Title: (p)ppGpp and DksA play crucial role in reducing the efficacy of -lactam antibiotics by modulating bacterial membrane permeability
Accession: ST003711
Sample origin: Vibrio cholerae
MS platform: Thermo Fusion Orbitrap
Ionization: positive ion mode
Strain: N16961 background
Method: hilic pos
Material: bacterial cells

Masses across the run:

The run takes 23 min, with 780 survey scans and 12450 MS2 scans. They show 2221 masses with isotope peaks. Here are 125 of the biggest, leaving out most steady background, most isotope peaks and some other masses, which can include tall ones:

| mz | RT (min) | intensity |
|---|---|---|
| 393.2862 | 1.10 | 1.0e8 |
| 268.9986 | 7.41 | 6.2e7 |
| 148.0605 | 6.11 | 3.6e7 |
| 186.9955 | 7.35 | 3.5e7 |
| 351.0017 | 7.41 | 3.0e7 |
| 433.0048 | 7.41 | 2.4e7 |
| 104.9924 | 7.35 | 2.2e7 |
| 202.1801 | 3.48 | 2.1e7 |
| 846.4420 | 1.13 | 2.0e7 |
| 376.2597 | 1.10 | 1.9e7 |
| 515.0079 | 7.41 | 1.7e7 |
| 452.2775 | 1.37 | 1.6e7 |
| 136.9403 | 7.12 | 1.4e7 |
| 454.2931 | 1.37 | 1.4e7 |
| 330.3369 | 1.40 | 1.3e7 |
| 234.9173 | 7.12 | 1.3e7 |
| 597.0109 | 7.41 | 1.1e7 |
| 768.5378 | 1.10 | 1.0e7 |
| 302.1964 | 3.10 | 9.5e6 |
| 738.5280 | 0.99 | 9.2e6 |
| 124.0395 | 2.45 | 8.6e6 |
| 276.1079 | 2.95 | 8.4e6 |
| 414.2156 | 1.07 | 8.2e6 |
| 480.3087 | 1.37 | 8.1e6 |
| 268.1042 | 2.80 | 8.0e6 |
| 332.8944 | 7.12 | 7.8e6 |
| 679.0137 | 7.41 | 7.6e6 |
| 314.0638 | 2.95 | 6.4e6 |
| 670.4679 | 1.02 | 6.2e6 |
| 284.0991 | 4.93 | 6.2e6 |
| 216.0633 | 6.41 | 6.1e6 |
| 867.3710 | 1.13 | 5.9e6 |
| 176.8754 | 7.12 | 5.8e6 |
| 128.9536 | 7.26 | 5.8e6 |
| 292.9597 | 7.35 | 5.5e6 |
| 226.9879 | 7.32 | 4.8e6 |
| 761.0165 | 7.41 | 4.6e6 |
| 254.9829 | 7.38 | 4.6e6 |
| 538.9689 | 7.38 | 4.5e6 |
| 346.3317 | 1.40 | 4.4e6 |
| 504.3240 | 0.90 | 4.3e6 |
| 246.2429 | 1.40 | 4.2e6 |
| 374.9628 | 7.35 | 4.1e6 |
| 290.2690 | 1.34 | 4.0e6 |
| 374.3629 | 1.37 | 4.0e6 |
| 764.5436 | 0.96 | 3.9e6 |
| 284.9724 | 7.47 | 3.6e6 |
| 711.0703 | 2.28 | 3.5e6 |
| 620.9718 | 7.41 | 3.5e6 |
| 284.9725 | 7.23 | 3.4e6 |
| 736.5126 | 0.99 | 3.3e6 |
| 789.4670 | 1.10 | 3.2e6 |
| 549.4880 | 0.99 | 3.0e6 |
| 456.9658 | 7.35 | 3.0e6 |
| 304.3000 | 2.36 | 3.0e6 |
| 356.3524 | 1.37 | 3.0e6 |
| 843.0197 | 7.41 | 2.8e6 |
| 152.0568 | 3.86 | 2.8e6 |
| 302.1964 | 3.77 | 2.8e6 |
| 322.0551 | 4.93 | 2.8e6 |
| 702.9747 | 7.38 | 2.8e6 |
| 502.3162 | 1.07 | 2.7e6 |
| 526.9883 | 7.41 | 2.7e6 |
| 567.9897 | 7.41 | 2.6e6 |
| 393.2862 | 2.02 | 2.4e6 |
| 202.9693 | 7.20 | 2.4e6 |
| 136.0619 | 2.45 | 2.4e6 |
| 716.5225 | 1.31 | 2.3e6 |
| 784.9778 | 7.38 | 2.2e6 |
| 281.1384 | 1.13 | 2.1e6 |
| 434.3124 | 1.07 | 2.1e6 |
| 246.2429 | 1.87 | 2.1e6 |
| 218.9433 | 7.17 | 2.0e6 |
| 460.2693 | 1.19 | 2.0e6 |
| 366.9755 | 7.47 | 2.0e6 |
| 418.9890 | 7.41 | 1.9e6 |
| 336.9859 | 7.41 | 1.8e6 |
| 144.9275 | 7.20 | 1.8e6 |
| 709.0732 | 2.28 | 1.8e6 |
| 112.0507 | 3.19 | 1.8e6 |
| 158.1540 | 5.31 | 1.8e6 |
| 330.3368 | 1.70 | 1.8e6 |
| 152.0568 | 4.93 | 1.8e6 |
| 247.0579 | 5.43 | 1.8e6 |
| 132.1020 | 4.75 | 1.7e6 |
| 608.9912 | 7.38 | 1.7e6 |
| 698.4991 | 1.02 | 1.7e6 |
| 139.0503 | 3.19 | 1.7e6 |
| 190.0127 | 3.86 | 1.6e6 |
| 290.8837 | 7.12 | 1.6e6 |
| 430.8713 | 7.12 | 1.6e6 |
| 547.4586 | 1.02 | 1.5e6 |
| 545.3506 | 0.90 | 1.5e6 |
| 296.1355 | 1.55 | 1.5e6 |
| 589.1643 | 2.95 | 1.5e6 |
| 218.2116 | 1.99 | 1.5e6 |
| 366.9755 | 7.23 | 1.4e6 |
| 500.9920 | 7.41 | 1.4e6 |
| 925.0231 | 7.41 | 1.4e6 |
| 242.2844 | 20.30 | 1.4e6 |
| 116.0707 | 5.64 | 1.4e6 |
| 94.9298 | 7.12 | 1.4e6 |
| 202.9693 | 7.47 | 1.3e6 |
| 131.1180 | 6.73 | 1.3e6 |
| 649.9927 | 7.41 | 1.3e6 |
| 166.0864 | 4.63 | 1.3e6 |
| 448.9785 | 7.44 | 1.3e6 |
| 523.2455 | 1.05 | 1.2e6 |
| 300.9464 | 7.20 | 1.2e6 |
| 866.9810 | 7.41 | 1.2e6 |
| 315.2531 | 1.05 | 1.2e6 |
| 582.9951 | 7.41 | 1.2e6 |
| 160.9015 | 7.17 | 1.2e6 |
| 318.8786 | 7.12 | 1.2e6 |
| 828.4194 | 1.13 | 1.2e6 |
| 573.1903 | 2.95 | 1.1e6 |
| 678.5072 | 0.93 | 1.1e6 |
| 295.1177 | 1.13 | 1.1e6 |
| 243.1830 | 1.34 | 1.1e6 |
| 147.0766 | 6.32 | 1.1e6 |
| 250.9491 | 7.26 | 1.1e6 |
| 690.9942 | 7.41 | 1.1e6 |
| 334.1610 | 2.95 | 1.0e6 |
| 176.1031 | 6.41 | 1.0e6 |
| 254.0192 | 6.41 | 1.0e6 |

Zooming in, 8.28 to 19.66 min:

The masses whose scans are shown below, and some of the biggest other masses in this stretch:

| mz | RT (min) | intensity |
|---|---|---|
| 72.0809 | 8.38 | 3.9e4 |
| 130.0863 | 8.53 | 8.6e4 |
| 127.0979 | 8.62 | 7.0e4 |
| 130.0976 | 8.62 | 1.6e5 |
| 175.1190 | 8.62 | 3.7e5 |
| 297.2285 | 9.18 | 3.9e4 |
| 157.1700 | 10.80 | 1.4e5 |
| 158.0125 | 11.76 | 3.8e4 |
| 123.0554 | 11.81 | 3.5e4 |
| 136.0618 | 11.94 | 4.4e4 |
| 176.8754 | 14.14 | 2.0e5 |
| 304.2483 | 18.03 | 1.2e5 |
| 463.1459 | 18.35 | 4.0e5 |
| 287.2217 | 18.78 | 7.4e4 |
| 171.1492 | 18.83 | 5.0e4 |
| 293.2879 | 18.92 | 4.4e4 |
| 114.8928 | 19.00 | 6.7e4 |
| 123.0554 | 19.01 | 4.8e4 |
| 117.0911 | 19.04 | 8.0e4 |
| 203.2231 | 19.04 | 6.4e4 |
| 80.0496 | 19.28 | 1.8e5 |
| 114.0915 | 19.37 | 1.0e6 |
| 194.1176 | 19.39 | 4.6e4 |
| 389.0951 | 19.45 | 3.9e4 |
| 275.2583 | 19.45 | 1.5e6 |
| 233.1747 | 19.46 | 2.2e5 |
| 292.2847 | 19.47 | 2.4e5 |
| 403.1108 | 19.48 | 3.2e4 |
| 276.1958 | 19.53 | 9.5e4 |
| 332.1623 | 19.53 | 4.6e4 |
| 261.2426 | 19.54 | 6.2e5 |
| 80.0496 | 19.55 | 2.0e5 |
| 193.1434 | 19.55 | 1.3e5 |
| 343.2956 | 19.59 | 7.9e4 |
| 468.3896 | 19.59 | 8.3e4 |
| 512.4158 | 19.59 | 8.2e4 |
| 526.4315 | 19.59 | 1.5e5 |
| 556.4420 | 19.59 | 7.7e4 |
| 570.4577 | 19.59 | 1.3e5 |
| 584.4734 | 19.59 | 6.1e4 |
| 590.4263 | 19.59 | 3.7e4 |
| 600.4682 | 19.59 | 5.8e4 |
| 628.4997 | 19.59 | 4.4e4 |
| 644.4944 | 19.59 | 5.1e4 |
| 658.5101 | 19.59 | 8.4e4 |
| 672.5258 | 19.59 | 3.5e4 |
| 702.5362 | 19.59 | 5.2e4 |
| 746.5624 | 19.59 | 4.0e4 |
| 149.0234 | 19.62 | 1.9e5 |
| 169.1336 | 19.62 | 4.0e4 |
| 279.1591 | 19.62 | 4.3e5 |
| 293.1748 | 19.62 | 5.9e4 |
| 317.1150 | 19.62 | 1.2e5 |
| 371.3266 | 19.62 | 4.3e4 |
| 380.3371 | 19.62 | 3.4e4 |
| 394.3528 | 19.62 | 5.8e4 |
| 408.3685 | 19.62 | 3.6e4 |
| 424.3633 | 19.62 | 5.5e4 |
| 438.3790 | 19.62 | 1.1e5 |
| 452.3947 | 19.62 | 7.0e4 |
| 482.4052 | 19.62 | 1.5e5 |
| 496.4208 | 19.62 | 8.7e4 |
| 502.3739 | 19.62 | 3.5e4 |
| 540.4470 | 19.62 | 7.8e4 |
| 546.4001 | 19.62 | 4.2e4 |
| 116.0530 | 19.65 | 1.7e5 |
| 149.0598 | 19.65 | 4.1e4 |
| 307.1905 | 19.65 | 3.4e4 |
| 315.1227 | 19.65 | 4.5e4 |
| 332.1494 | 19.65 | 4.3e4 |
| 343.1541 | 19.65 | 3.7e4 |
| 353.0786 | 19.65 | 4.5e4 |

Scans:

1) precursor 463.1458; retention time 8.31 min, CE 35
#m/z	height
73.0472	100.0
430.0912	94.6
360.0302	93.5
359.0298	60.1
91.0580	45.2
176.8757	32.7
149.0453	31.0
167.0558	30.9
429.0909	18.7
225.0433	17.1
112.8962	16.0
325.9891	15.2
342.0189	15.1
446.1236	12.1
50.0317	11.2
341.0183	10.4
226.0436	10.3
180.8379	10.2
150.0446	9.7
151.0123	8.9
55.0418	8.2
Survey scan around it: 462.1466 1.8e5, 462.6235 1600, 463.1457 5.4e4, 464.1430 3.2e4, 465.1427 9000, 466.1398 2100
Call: Likely siloxane background ion. Confidence 0.95.

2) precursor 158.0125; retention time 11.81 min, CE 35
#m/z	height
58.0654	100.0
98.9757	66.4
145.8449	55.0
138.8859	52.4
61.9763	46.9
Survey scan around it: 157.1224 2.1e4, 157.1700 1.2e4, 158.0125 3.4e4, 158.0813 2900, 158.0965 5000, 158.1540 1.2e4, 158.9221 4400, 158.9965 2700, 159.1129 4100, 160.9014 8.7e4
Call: Likely inorganic or metal-containing ion. Confidence 0.65.

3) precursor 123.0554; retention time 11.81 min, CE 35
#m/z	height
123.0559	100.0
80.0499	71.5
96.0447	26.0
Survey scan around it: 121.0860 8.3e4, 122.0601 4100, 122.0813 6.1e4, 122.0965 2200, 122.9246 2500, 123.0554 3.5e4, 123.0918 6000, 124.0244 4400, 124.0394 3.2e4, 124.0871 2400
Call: [M+H]+ of C6H6N2O; a weak lead is Nicotinamide, NC(=O)c1cccnc1 or something close to it. Confidence 0.57.
Possible structures for C6H6N2O [M+H]+ (probability): Nicotinamide, NC(=O)c1cccnc1, p=0.44; Isonicotinamide, NC(=O)c1ccncc1, p=0.08; not listed, p=0.48

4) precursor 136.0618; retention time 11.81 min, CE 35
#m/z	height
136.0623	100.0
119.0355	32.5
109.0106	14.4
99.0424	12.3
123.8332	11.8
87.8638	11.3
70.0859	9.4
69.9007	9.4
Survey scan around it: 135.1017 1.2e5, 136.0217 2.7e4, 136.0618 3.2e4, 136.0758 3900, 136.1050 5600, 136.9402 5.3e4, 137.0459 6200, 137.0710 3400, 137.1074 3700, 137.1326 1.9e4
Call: Ion formula C5H6N5+; adduct and structure open. The spectrum may be mixed.

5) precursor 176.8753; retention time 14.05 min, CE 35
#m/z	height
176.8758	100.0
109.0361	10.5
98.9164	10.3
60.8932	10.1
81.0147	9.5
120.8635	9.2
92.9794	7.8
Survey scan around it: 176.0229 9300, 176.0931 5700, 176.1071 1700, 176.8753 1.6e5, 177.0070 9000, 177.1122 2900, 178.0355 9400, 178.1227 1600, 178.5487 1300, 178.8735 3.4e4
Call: Likely inorganic or metal-containing ion. Confidence 0.65.

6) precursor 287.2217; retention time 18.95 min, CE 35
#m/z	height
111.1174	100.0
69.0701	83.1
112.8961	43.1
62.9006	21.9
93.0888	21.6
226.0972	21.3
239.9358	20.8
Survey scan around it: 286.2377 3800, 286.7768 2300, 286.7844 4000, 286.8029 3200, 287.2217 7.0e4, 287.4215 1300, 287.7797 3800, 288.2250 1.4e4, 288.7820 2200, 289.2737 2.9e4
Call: Tentatively 2,2,4-Trimethyl-1,3-pentadienol diisobutyrate, CC(C)C(=O)OCC(C)(C)C(OC(=O)C(C)C)C(C)C (C16H30O4, [M+H]+). Confidence 0.52. Class: Carboxylic acids and derivatives. A better scan would help confirm this.
Possible structures for C16H30O4 [M+H]+ (probability): 2,2,4-Trimethyl-1,3-pentadienol diisobutyrate, CC(C)C(=O)OCC(C)(C)C(OC(=O)C(C)C)C(C)C, p=0.52; 2,4,4-trimethylpentane-1,3-diyl bis(2-methylpropanoate), CC(C)C(=O)OCC(C)C(OC(=O)C(C)C)C(C)(C)C, p=0.03; not listed, p=0.45

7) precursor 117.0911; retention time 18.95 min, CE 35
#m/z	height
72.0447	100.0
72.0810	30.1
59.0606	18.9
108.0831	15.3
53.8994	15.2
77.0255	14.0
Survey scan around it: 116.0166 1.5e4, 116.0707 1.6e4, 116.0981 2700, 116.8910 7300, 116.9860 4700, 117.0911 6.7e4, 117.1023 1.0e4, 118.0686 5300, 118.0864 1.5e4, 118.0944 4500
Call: Ion C6H13O2+, likely [M+H]+ of C6H12O2; structure open. Some main peaks are unassigned, so the spectrum may be mixed.

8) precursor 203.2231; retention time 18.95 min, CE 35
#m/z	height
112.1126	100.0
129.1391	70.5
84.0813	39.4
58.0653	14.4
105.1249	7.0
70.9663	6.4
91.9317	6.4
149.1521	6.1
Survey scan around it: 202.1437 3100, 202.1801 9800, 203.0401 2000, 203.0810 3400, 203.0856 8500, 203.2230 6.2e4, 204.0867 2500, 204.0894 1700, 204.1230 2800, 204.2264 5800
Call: C10H26N4, seen as [M+H]+; assigned to Spermine, NCCCNCCCCNCCCN. Confidence 0.92. Class: Organonitrogen compounds.
Possible structures for C10H26N4 [M+H]+ (probability): Spermine, NCCCNCCCCNCCCN, p=0.92; not listed, p=0.08

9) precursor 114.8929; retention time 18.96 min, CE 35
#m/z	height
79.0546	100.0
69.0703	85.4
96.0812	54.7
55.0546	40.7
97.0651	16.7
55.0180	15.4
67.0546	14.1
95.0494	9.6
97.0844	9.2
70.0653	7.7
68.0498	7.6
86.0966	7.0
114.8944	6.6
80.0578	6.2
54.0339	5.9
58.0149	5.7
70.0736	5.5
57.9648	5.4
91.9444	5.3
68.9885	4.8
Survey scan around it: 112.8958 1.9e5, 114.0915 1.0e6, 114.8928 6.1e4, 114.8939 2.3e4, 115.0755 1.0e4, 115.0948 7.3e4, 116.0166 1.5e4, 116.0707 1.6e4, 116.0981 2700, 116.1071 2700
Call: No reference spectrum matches. No formula scored well. The spectrum may be mixed.

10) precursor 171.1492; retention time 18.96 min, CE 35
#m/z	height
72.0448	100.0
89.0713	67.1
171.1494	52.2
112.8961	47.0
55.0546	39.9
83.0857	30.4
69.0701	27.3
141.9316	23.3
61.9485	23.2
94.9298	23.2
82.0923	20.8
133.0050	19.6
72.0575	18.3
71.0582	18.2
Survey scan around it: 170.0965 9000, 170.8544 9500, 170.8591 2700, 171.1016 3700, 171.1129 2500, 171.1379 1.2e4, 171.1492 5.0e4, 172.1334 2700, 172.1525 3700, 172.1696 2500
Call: Tentatively 3-Cyclohexyl-1,1-dimethylurea, CN(C)C(=O)NC1CCCCC1 (C9H18N2O, [M+H]+). Confidence 0.58.
Possible structures for C9H18N2O [M+H]+ (probability): 3-Cyclohexyl-1,1-dimethylurea, CN(C)C(=O)NC1CCCCC1, p=0.58; N,N,4,4,6-pentamethyl-5,6-dihydro-1,3-oxazin-2-amine, CC1CC(C)(C)N=C(N(C)C)O1, p=0.05; not listed, p=0.37

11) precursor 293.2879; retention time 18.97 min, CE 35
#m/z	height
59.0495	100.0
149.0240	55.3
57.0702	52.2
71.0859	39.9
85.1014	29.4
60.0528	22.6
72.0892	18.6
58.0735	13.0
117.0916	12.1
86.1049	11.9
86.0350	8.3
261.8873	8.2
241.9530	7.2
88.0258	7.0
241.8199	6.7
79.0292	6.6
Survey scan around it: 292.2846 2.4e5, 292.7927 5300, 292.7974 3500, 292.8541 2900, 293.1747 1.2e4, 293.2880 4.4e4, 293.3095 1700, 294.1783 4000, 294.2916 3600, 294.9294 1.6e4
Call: Ion C16H38NO3+, likely [M+NH4]+ of C16H34O3; structure open. What was isolated is the M+1 isotope of that ion. Confidence 0.89.

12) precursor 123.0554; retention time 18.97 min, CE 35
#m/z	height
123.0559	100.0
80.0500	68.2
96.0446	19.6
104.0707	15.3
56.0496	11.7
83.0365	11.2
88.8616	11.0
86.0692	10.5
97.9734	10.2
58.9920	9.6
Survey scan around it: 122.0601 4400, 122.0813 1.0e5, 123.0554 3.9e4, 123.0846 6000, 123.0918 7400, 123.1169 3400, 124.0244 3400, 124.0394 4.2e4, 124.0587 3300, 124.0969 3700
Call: Peaks explained: 96.0446 C5H6NO+, 80.0500 C5H6N+, 56.0496 C3H6N+. Tentatively Nicotinamide, NC(=O)c1cccnc1 (C6H6N2O, [M+H]+). Confidence 0.61.
Possible structures for C6H6N2O [M+H]+ (probability): Nicotinamide, NC(=O)c1cccnc1, p=0.61; Isonicotinamide, NC(=O)c1ccncc1, p=0.28; 4H-pyrrolo[1,2-e][1,2,5]oxadiazine, C1=NOc2cccn2C1, p=0.04; not listed, p=0.07

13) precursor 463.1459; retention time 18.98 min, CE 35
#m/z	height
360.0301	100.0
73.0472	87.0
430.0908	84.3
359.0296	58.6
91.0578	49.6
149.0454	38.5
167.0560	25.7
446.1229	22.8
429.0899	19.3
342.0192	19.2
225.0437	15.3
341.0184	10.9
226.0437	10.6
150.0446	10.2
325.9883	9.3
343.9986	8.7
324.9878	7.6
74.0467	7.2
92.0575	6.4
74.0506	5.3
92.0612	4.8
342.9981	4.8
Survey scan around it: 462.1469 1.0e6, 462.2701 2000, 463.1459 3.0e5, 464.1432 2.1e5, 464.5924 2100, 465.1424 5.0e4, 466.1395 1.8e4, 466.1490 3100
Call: Likely siloxane background ion. Confidence 0.95.

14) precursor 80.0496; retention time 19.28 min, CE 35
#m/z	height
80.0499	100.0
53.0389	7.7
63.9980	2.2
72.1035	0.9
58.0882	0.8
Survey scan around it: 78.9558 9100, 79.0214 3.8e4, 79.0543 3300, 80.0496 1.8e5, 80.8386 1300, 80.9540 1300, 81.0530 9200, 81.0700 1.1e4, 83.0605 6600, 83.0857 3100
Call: Ion formula C5H6N+; adduct and structure open. Possibly formed in the source. Confidence 1.00.

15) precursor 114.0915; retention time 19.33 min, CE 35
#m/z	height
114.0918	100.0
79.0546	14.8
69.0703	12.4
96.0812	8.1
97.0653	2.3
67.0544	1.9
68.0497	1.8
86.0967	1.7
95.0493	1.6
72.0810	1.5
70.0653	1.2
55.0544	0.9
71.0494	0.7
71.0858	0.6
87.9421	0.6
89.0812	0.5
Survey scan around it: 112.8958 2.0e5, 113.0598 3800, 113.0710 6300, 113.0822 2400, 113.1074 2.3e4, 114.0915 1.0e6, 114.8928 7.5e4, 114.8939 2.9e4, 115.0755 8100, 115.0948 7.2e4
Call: Ion formula C6H12NO+; adduct and structure open. Confidence 1.00.

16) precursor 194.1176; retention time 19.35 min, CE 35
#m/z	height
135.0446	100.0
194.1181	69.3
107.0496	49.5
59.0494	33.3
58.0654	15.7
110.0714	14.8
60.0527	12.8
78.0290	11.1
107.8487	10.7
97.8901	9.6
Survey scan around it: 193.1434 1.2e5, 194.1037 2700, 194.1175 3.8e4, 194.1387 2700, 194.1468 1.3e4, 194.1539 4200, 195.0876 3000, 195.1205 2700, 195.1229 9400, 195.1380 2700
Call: Assigned product ions: 135.0446 C8H7O2+, 107.0496 C7H7O+. Ion formula C11H16NO2+; adduct and structure open. Confidence 1.00.
Possible structures for C11H16NO2 [M]+ (probability): (4-carboxyphenyl)methyl-trimethylazanium, C[N+](C)(C)Cc1ccc(C(=O)O)cc1, p=0.33; not listed, p=0.67

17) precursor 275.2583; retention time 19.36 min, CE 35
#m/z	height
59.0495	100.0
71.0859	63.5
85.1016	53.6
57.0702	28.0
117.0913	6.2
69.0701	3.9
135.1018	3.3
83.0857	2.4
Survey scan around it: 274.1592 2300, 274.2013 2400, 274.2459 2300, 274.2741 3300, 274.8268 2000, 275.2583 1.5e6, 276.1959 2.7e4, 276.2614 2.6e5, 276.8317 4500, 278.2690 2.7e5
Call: Ion C16H35O3+, likely [M+H]+ of C16H34O3; structure open. Confidence 0.99.
Possible structures for C16H34O3 [M+H]+ (probability): 1-(1-decoxypropan-2-yloxy)propan-2-ol, CCCCCCCCCCOCC(C)OCC(C)O, p=0.11; CC(C)CCCC(C)CCOCC(C)OCC(C)O (in silico), p=0.08; not listed, p=0.81

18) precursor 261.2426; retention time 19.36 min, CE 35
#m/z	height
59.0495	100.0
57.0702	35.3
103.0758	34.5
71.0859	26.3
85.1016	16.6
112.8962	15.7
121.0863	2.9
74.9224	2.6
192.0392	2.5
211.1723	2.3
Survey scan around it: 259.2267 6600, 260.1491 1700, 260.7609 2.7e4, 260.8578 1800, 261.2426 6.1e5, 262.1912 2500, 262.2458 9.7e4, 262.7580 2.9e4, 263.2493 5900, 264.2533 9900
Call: Ion C15H33O3+, likely [M+H]+ of C15H32O3; structure open. Confidence 0.97.
Possible structures for C15H32O3 [M+H]+ (probability): 1-[2-(2-methoxyethoxy)ethoxy]decane, CCCCCCCCCCOCCOCCOC, p=0.45; not listed, p=0.55

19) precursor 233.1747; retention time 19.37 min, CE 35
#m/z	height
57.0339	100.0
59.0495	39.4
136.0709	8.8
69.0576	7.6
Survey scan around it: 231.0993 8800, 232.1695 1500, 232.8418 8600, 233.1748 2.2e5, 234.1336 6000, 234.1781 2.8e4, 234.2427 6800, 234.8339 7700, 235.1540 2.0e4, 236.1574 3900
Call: Ion formula C12H25O4+; adduct and structure open. Confidence 0.98.
Possible structures (probability): 3-[3-(3-prop-2-enoxypropoxy)propoxy]propan-1-ol, C=CCOCCCOCCCOCCCO as [M+H]+, p=0.05; Tetrapropylene glycol, CC(O)COC(C)COC(C)COC(C)CO as [M+H-H2O]+, p=0.05; CC=COC(C)COCC(C)OCC(C)O as [M+H]+ (in silico), p=0.03; not listed, p=0.87

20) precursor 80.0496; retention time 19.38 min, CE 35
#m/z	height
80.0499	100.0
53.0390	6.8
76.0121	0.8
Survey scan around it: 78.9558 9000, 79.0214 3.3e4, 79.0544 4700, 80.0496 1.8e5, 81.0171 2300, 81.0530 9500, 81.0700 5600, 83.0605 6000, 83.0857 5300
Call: Ion formula C5H6N+; adduct and structure open. Possibly formed in the source. Confidence 1.00.

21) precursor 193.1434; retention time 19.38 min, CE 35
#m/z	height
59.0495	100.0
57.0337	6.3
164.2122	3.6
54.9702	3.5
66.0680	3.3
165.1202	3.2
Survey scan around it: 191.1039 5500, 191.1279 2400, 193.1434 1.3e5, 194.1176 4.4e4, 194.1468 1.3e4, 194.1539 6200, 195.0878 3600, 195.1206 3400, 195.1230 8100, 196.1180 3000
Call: Ion formula C9H21O4+; adduct and structure open. Confidence 0.94.
Possible structures for C9H20O4 [M+H]+ (probability): 2-[2-(2-hydroxypropoxy)propoxy]propan-1-ol, CC(O)COC(C)COC(C)CO, p=0.26; CC(CO)OCCCOCCCO (in silico), p=0.04; not listed, p=0.70

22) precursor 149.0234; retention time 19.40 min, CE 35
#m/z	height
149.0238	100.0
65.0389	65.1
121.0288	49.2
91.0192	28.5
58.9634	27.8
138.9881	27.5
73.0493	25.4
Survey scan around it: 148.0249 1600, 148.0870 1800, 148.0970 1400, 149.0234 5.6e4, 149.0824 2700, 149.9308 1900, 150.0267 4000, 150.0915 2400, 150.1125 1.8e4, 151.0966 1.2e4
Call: Peaks explained: 121.0288 C7H5O2+, 65.0389 C5H5+. Ion formula C8H5O3+; adduct and structure open. Confidence 0.99.

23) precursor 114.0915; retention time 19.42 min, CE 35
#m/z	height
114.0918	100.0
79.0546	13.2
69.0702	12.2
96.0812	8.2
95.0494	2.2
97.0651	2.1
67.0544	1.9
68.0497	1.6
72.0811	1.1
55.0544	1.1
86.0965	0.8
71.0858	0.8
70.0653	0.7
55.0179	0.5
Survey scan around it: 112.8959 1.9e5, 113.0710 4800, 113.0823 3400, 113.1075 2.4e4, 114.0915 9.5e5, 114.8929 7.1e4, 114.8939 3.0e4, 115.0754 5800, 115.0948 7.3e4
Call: Assigned ions: 97.0651 C6H9O+, 96.0812 C6H10N+, 79.0546 C6H7+, 69.0702 C5H9+. Ion formula C6H12NO+; adduct and structure open. Confidence 1.00.

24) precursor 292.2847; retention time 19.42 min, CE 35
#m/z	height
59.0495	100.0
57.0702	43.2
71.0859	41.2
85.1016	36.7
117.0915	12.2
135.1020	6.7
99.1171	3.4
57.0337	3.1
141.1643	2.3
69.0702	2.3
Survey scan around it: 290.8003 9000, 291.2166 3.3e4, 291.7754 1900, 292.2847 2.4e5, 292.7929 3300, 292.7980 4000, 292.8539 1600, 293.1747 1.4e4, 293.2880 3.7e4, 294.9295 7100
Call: Ion C16H38NO3+, likely [M+NH4]+ of C16H34O3; structure open. Confidence 0.95.

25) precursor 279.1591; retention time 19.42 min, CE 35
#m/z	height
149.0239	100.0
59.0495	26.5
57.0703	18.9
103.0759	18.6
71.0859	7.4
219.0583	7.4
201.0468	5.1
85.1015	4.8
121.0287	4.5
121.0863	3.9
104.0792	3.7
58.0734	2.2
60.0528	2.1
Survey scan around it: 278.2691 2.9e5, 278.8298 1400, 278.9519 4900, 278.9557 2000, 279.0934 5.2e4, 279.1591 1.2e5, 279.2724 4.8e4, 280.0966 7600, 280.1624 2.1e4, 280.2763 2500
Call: Ion C16H23O4+, likely [M+H]+ of C16H22O4; structure open. Confidence 0.87. Class: Benzene and substituted derivatives.

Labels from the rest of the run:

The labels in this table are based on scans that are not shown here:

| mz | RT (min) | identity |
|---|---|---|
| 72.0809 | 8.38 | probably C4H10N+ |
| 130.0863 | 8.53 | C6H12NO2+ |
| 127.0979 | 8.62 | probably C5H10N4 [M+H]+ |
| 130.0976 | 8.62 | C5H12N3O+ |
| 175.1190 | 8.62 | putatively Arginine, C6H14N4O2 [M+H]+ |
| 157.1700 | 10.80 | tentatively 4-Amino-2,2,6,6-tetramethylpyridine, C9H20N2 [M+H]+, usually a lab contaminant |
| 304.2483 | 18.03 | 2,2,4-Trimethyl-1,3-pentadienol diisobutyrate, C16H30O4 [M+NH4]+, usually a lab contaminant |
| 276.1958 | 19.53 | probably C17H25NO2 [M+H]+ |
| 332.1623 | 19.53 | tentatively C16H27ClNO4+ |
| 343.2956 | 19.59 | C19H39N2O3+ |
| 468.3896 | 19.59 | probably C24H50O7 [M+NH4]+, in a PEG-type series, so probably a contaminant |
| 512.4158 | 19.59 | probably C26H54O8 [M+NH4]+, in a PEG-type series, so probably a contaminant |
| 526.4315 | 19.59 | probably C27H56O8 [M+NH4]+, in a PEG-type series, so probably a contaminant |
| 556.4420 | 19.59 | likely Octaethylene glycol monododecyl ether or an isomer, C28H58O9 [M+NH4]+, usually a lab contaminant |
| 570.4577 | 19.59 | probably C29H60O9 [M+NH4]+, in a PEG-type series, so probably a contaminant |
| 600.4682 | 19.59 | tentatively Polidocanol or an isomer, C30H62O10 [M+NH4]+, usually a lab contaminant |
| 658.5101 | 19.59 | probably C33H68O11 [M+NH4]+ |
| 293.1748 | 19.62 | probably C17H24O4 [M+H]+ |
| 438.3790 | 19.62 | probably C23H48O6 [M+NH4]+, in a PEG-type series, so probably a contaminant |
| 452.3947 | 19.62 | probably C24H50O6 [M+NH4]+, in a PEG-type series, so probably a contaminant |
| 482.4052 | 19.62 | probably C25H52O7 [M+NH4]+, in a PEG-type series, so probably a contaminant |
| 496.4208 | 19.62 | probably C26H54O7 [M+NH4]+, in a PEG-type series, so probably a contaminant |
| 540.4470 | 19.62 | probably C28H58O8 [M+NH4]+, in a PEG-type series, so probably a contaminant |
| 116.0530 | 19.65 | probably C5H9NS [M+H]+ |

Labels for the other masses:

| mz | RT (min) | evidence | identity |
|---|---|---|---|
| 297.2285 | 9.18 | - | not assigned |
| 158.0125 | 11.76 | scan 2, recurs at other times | probably an inorganic or metal-containing ion (perhaps background, or a peak's tail) |
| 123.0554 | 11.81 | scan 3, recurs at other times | tentatively Nicotinamide or an isomer, C6H6N2O [M+H]+ (perhaps background, or a peak's tail) |
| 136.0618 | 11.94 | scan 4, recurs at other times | probably C5H6N5+ (the spectrum may be mixed) (perhaps background, or a peak's tail) |
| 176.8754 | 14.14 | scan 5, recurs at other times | probably an inorganic or metal-containing ion (perhaps background, or a peak's tail) |
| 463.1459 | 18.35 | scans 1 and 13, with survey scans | probably an isotope peak of 462.1469 |
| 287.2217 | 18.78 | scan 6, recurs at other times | tentatively 2,2,4-Trimethyl-1,3-pentadienol diisobutyrate, C16H30O4 [M+H]+, usually a lab contaminant (perhaps background, or a peak's tail) |
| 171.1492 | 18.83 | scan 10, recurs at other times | tentatively 3-Cyclohexyl-1,1-dimethylurea, C9H18N2O [M+H]+ (perhaps background, or a peak's tail) |
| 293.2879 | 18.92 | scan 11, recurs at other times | perhaps an isotope peak of C16H38NO3+ (perhaps background, or a peak's tail) |
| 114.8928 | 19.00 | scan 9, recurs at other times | not assigned (perhaps background, or a peak's tail) |
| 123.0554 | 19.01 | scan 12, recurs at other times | tentatively Nicotinamide, C6H6N2O [M+H]+ (perhaps background, or a peak's tail) |
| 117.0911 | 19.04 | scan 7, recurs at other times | probably C6H12O2 [M+H]+ (the spectrum may be mixed) (perhaps background, or a peak's tail) |
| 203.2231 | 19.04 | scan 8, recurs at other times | Spermine, C10H26N4 [M+H]+ (perhaps background, or a peak's tail) |
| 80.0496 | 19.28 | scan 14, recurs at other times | C5H6N+ (perhaps background, or a peak's tail) |
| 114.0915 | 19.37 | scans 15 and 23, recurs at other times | C6H12NO+ (perhaps background, or a peak's tail) |
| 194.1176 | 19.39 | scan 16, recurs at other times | C11H16NO2+ (perhaps background, or a peak's tail) |
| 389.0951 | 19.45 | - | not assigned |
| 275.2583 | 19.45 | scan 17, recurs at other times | probably C16H34O3 [M+H]+ (perhaps background, or a peak's tail) |
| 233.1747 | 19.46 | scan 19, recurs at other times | C12H25O4+ (perhaps background, or a peak's tail) |
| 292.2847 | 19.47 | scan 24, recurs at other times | probably C16H34O3 [M+NH4]+ (perhaps background, or a peak's tail) |
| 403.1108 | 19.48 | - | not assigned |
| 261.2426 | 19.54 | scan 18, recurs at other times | probably C15H32O3 [M+H]+ (perhaps background, or a peak's tail) |
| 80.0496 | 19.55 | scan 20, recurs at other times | C5H6N+ (perhaps background, or a peak's tail) |
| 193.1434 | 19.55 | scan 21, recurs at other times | C9H21O4+ (perhaps background, or a peak's tail) |
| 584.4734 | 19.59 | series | probably an ethoxylated polymer, in a series 44.026 Da apart in neutral mass |
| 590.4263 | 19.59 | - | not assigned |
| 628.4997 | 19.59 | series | probably an ethoxylated polymer, in a series 44.026 Da apart in neutral mass |
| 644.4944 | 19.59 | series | probably an ethoxylated polymer, in a series 44.026 Da apart in neutral mass |
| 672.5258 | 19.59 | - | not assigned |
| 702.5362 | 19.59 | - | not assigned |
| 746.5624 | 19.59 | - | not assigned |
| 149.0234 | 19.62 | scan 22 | C8H5O3+ |
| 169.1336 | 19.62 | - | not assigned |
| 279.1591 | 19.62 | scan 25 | probably C16H22O4 [M+H]+ |
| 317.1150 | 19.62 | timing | probably [M+K]+ of the molecule that gives 279.1591 (C16H22O4) |
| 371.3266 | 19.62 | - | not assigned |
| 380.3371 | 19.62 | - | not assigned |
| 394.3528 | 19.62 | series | probably an ethoxylated polymer, in a series 44.026 Da apart in neutral mass |
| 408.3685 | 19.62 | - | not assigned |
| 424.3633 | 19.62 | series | probably an ethoxylated polymer, in a series 44.026 Da apart in neutral mass |
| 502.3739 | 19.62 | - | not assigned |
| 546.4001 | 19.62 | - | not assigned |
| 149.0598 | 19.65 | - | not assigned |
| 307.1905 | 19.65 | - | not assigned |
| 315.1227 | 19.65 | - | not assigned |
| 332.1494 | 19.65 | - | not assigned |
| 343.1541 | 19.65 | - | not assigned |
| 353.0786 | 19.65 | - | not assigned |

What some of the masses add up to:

- At 19.62 min, 2 masses probably come from one molecule, C16H22O4: 279.1591 [M+H]+ and 317.1150 [M+K]+.